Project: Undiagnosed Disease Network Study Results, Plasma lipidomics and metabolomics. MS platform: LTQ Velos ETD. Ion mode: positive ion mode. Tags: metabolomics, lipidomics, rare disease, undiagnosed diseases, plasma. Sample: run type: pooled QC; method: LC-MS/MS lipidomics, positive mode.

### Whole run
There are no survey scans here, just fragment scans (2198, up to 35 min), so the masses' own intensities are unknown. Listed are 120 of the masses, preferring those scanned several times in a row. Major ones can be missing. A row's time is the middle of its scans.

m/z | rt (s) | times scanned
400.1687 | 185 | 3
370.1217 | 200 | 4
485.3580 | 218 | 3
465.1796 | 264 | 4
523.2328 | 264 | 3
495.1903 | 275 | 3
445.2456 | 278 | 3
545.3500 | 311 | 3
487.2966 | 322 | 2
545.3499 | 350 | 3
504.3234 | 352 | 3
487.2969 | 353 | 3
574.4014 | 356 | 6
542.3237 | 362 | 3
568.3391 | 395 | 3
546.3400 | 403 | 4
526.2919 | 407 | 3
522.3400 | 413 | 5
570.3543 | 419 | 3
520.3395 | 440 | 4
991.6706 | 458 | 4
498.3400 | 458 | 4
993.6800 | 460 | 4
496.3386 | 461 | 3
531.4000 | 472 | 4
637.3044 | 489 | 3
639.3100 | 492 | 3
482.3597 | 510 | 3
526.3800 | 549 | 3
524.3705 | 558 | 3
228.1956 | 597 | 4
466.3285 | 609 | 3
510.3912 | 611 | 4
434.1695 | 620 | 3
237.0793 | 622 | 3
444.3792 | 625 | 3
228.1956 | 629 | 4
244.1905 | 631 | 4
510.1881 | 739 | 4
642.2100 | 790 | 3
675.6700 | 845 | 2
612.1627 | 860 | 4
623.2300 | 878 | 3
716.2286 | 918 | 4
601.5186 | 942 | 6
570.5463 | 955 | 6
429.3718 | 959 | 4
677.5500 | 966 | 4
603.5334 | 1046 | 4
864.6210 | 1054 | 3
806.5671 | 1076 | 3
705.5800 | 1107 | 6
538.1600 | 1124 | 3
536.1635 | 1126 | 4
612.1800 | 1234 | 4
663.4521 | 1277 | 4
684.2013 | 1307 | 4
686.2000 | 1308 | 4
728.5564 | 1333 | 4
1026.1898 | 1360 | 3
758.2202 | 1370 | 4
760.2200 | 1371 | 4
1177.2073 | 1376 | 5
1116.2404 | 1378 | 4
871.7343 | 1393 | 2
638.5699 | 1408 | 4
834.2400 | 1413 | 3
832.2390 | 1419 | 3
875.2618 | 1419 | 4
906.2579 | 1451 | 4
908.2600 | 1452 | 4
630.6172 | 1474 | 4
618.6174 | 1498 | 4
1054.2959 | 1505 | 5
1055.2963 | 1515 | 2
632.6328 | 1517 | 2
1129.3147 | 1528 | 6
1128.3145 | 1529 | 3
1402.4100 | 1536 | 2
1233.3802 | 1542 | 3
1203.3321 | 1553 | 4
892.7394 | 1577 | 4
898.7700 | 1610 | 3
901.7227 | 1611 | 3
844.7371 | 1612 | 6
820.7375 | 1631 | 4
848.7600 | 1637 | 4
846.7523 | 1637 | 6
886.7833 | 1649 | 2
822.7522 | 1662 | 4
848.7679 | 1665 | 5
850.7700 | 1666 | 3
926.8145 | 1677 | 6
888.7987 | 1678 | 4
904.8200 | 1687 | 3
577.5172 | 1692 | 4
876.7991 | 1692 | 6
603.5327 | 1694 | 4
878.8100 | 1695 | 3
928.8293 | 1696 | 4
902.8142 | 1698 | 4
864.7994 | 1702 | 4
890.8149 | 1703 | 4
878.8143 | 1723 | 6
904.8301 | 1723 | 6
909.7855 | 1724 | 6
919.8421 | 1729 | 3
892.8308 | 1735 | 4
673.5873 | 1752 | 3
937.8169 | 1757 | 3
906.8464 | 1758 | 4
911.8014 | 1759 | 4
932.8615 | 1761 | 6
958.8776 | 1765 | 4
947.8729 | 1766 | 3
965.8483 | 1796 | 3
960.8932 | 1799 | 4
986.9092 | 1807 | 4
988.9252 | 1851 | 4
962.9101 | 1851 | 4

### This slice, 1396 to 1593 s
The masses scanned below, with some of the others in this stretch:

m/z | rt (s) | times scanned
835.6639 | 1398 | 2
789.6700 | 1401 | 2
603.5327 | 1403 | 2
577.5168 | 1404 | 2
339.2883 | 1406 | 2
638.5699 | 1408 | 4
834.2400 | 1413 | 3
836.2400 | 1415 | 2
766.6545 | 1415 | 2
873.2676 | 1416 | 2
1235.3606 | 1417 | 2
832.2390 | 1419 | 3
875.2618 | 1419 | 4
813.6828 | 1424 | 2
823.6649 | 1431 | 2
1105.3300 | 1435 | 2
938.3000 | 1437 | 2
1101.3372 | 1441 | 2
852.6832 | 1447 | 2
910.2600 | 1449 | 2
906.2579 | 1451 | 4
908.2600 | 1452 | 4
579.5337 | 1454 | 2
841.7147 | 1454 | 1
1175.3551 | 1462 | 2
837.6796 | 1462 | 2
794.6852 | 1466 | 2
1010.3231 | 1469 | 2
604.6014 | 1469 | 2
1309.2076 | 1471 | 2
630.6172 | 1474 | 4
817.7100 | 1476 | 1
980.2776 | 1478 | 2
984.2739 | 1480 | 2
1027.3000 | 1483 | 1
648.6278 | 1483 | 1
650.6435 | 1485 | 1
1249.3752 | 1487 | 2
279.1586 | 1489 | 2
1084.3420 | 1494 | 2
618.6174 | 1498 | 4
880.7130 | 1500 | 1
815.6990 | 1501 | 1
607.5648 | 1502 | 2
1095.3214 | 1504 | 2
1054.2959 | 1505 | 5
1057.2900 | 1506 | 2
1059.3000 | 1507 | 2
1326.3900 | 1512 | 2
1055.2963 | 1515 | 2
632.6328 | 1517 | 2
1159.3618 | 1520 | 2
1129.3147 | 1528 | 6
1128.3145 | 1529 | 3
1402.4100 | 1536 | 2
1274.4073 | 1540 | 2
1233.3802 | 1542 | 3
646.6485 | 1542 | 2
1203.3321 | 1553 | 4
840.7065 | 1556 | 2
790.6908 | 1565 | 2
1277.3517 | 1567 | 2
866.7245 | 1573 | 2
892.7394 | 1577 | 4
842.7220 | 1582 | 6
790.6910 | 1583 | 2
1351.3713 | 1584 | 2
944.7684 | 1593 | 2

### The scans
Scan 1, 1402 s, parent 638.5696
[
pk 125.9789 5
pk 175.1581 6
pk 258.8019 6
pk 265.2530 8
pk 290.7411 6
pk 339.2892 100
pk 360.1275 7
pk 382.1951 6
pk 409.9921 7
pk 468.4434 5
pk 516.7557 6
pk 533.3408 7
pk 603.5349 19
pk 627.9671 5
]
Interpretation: Level 3: DG 18:1_18:1 | C39H72O5 | [M+NH4]+.
Peaks: 265.2530: C18H33O+ | 339.2892: C21H39O3+ | 603.5349: C39H71O4+ loss of H2O + NH3

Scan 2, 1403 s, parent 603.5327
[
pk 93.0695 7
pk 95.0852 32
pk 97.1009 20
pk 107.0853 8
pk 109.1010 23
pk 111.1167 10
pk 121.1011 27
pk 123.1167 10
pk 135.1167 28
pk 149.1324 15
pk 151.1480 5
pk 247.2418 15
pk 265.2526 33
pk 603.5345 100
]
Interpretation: The ion is C39H71O4+. Likely class: Glycerolipids.
Peaks: 93.0695: C7H9+ | 95.0852: C7H11+ | 97.1009: C7H13+ | 107.0853: C8H11+ | 109.1010: C8H13+ | 111.1167: C8H15+ | 121.1011: C9H13+ | 123.1167: C9H15+ | 135.1167: C10H15+ | 149.1324: C11H17+ | 151.1480: C11H19+ | 247.2418: C18H31+ | 265.2526: C18H33O+ | 603.5345: precursor

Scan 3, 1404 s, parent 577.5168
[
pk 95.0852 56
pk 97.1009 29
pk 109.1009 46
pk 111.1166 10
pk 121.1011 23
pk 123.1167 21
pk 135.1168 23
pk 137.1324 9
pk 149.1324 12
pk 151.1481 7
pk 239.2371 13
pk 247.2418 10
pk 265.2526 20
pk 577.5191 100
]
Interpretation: The ion is C37H69O4+.
Peaks: 95.0852: C7H11+ | 97.1009: C7H13+ | 109.1009: C8H13+ | 111.1166: C8H15+ | 121.1011: C9H13+ | 123.1167: C9H15+ | 135.1168: C10H15+ | 137.1324: C10H17+ | 149.1324: C11H17+ | 151.1481: C11H19+ | 239.2371: C16H31O+ | 247.2418: C18H31+ | 265.2526: C18H33O+ | 577.5191: precursor

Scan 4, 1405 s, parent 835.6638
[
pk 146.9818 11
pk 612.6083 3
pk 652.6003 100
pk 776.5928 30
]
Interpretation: Lipid SM 42:2;O2 (C47H93N2O6P, [M+Na]+); chains and positions are not fixed.
Peaks: 146.9818: C2H5NaO4P+ | 776.5928: C44H84NNaO6P+ loss of C3H9N

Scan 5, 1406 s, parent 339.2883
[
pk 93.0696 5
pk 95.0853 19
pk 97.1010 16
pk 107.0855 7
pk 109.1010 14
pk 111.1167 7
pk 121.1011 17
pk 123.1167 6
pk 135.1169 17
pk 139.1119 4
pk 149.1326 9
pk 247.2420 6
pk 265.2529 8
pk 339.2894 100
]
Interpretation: The ion is C21H39O3+. Possibly formed in the source.
Peaks: 93.0696: C7H9+ | 95.0853: C7H11+ | 97.1010: C7H13+ | 107.0855: C8H11+ | 109.1010: C8H13+ | 111.1167: C8H15+ | 121.1011: C9H13+ | 123.1167: C9H15+ | 135.1169: C10H15+ | 139.1119: C9H15O+ | 149.1326: C11H17+ loss of C10H22O3 | 247.2420: C18H31+ loss of C3H8O3 | 265.2529: C18H33O+ loss of C3H6O2 | 339.2894: precursor

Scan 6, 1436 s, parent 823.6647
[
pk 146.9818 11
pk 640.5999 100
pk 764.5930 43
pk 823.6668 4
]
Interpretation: Ion C46H93N2NaO6P+, likely [M+Na]+ of C46H93N2O6P; structure open.
Peaks: 146.9818: C2H5NaO4P+ | 764.5930: C43H84NNaO6P+ loss of C3H9N | 823.6668: precursor

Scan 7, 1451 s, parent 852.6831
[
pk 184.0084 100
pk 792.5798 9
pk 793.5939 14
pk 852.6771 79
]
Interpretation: Tentative composition C50H95NO7P+. A better scan would help confirm this.

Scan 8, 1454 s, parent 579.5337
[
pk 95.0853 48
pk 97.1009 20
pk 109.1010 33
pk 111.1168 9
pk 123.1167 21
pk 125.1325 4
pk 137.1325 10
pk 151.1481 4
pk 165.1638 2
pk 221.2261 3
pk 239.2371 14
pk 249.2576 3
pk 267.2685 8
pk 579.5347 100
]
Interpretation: The ion is C37H71O4+.
Peaks: 95.0853: C7H11+ | 97.1009: C7H13+ | 109.1010: C8H13+ | 111.1168: C8H15+ | 123.1167: C9H15+ | 125.1325: C9H17+ | 137.1325: C10H17+ | 151.1481: C11H19+ | 165.1638: C12H21+ | 221.2261: C16H29+ | 239.2371: C16H31O+ | 249.2576: C18H33+ | 267.2685: C18H35O+ | 579.5347: precursor

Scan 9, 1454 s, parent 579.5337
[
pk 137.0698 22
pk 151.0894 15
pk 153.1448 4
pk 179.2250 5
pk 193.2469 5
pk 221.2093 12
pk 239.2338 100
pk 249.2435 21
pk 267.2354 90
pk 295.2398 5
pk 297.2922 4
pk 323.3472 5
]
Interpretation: The ion is C37H71O4+. A better scan would help confirm this.

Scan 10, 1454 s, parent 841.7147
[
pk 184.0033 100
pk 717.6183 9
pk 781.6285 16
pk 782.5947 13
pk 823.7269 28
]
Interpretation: The ion is C49H98N2O6P+. A better scan would help confirm this.

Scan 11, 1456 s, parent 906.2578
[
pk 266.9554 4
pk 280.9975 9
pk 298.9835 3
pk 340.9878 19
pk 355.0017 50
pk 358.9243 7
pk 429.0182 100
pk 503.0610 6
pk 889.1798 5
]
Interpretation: Likely siloxane background ion. A better scan would help confirm this.

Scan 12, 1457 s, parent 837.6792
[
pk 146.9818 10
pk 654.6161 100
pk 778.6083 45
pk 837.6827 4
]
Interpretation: Likely the lipid SM 42:1;O2 (C47H95N2O6P, [M+Na]+).
Peaks: 146.9818: C2H5NaO4P+ | 778.6083: C44H86NNaO6P+ loss of C3H9N | 837.6827: precursor

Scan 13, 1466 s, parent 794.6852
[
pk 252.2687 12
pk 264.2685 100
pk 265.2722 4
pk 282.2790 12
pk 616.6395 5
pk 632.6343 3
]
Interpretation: Ion C48H92NO7+, likely [M+H-H2O]+ of C48H93NO8; structure open.
Peaks: 252.2687: C17H34N+ | 264.2685: C18H34N+ | 282.2790: C18H36NO+ | 616.6395: C42H82NO+ loss of C6H10O6

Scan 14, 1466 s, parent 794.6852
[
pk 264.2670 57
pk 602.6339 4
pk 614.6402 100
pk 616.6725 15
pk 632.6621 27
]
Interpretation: The ion is C48H92NO7+. A better scan would help confirm this.

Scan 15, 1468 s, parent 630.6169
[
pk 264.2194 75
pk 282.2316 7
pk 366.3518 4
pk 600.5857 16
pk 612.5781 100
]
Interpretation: Tentative composition C42H80NO2+. A better scan would help confirm this.

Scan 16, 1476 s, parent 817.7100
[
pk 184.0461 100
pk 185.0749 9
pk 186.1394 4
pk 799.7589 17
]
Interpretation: Tentative composition C47H98N2O6P+. A better scan would help confirm this.

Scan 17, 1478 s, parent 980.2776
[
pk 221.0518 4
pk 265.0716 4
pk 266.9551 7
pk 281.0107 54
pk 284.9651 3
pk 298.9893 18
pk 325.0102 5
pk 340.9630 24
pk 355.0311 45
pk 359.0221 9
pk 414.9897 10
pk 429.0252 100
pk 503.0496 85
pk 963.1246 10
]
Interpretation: Likely siloxane background ion. A better scan would help confirm this.

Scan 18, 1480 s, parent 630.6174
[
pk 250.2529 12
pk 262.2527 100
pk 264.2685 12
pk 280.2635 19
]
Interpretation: The ion is C42H80NO2+.
Peaks: 250.2529: C17H32N+ | 262.2527: C18H32N+ | 264.2685: C18H34N+ | 280.2635: C18H34NO+

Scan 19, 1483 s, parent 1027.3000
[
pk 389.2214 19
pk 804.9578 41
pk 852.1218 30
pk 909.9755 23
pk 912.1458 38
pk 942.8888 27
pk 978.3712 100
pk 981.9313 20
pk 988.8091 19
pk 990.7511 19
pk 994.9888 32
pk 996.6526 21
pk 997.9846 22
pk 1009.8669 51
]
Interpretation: Likely siloxane background ion. A better scan would help confirm this.

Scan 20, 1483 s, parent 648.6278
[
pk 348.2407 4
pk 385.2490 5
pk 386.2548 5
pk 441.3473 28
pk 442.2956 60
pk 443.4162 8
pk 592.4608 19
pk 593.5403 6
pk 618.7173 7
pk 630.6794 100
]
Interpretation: Tentative composition C42H82NO3+. A better scan would help confirm this.

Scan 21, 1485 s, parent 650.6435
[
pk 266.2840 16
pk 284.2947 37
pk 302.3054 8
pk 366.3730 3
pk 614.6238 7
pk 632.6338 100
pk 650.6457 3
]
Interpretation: A weak lead: Cer 42:1;O2, C42H83NO3, [M+H]+.
Peaks: 266.2840: C18H36N+ | 284.2947: C18H38NO+ | 302.3054: C18H40NO2+ | 614.6238: C42H80NO+ loss of 2 H2O | 632.6338: C42H82NO2+ loss of H2O | 650.6457: precursor

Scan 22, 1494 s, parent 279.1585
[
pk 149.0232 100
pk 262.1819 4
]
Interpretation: Ion C16H23O4+, likely [M+H]+ of C16H22O4; structure open. Likely class: Benzene and substituted derivatives.
Peaks: 149.0232: C8H5O3+ loss of C8H18O
Ranked candidates for C16H22O4 [M+H]+: 0.29 Dibutyl phthalate, CCCCOC(=O)c1ccccc1C(=O)OCCCC | 0.08 Diisobutyl phthalate, CC(C)COC(=O)c1ccccc1C(=O)OCC(C)C | 0.06 Octyl hydrogen phthalate, CCCCCCCCOC(=O)c1ccccc1C(=O)O | 0.06 MEHP, CCCCC(CC)COC(=O)c1ccccc1C(=O)O | 0.51 none of these

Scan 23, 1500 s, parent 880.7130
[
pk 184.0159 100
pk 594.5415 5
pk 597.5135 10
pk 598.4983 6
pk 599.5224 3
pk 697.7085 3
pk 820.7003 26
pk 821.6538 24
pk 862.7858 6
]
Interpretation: Tentative composition C52H99NO7P+.
Peaks: 184.0159: C7H7NO3P+

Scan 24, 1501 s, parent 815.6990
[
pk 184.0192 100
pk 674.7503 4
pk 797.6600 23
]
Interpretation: Tentative composition C47H96N2O6P+.

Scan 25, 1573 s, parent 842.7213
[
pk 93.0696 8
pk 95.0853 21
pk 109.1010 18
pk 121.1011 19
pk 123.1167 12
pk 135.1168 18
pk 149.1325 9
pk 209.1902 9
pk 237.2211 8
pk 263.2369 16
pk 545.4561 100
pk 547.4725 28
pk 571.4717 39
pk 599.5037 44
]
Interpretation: Level 3: TG 50:5 | C53H92O6 | [M+NH4]+.
Peaks: 93.0696: C7H9+ | 95.0853: C7H11+ | 109.1010: C8H13+ | 121.1011: C9H13+ | 123.1167: C9H15+ | 135.1168: C10H15+ | 149.1325: C11H17+ | 209.1902: C14H25O+ | 237.2211: C16H29O+ | 263.2369: C18H31O+ | 545.4561: C35H61O4+ | 547.4725: C35H63O4+ | 571.4717: C37H63O4+ | 599.5037: C39H67O4+

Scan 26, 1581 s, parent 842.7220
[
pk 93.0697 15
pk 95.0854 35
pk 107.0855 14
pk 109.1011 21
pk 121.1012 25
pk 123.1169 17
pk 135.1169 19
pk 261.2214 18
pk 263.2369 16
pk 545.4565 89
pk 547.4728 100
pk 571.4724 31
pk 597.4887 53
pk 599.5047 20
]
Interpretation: [M+NH4]+ of TG 50:5, C53H92O6 (rule-based lipid annotation).
Peaks: 93.0697: C7H9+ | 95.0854: C7H11+ | 107.0855: C8H11+ | 109.1011: C8H13+ | 121.1012: C9H13+ | 123.1169: C9H15+ | 135.1169: C10H15+ | 261.2214: C18H29O+ | 263.2369: C18H31O+ | 545.4565: C35H61O4+ | 547.4728: C35H63O4+ | 571.4724: C37H63O4+ | 597.4887: C39H65O4+ | 599.5047: C39H67O4+

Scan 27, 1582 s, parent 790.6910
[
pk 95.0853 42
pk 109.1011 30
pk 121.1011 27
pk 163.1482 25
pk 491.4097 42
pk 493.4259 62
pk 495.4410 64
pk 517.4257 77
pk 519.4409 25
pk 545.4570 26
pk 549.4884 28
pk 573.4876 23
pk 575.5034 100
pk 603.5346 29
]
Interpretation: Level 3: TG 46:3 | C49H88O6 | [M+NH4]+.
Peaks: 95.0853: C7H11+ | 109.1011: C8H13+ | 121.1011: C9H13+ | 163.1482: C12H19+ | 491.4097: C31H55O4+ | 493.4259: C31H57O4+ | 495.4410: C31H59O4+ | 517.4257: C33H57O4+ | 519.4409: C33H59O4+ | 545.4570: C35H61O4+ | 549.4884: C35H65O4+ | 573.4876: C37H65O4+ | 575.5034: C37H67O4+ | 603.5346: C39H71O4+ loss of C10H21NO2

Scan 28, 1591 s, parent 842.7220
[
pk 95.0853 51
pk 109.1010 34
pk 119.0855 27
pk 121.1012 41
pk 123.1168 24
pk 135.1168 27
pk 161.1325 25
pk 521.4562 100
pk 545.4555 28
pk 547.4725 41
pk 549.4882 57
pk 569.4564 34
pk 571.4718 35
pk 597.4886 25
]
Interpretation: Lipid: TG 50:5 (C53H92O6, [M+NH4]+).
Peaks: 95.0853: C7H11+ | 109.1010: C8H13+ | 119.0855: C9H11+ | 121.1012: C9H13+ | 123.1168: C9H15+ | 135.1168: C10H15+ | 161.1325: C12H17+ | 521.4562: C33H61O4+ | 545.4555: C35H61O4+ | 547.4725: C35H63O4+ | 549.4882: C35H65O4+ | 569.4564: C37H61O4+ | 571.4718: C37H63O4+ | 597.4886: C39H65O4+

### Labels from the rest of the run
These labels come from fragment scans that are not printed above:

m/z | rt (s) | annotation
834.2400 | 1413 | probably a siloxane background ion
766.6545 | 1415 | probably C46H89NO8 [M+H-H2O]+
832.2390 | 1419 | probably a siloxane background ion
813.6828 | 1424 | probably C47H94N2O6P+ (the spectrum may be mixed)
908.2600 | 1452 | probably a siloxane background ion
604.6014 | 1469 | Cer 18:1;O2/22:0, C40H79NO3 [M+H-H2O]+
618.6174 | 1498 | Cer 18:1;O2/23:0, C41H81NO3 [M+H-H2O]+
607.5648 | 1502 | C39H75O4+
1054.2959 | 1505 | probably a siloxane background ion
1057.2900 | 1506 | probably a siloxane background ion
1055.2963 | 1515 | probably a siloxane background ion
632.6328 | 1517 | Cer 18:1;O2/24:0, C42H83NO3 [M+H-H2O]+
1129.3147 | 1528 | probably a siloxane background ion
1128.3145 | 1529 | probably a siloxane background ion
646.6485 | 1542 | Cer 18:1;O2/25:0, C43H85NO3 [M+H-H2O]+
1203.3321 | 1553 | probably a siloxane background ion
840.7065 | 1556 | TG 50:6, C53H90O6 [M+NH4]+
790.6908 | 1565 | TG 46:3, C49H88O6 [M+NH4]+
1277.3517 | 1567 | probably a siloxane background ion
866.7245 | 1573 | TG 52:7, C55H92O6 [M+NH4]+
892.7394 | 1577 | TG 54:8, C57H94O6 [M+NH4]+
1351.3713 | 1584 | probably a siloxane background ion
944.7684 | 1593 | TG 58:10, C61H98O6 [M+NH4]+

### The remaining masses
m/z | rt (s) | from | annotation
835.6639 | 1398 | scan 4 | SM 42:2;O2, C47H93N2O6P [M+Na]+
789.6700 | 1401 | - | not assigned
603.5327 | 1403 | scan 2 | C39H71O4+
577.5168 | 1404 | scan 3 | C37H69O4+
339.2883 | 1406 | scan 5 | C21H39O3+
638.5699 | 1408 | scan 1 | DG 18:1_18:1, C39H72O5 [M+NH4]+
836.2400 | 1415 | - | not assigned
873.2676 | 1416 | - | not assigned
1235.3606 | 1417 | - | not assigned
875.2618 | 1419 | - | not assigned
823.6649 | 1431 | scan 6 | probably C46H93N2O6P [M+Na]+
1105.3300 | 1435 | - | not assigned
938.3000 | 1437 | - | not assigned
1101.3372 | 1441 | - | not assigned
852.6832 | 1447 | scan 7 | tentatively C50H95NO7P+
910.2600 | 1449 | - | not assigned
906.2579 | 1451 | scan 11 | probably a siloxane background ion
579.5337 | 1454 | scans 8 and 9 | C37H71O4+
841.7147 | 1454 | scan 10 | probably C49H98N2O6P+
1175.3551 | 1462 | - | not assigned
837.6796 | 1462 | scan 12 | likely SM 42:1;O2, C47H95N2O6P [M+Na]+
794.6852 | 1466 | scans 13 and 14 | probably C48H93NO8 [M+H-H2O]+
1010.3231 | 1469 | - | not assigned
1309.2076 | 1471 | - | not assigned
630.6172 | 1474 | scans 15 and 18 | tentatively C42H80NO2+
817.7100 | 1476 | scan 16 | tentatively C47H98N2O6P+
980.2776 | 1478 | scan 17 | probably a siloxane background ion
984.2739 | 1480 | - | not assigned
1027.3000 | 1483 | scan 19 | probably a siloxane background ion
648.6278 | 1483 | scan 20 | tentatively C42H82NO3+
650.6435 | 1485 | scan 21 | tentatively Cer 42:1;O2, C42H83NO3 [M+H]+
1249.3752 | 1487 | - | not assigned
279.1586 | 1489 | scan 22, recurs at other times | probably C16H22O4 [M+H]+ (perhaps background, or a peak's tail)
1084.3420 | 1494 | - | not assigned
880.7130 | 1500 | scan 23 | tentatively C52H99NO7P+
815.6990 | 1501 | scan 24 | tentatively C47H96N2O6P+
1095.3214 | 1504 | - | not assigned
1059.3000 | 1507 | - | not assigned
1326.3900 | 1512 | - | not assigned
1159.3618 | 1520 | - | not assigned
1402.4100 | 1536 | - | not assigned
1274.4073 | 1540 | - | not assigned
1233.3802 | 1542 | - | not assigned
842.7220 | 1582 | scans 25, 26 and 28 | TG 50:5, C53H92O6 [M+NH4]+
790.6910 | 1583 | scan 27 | TG 46:3, C49H88O6 [M+NH4]+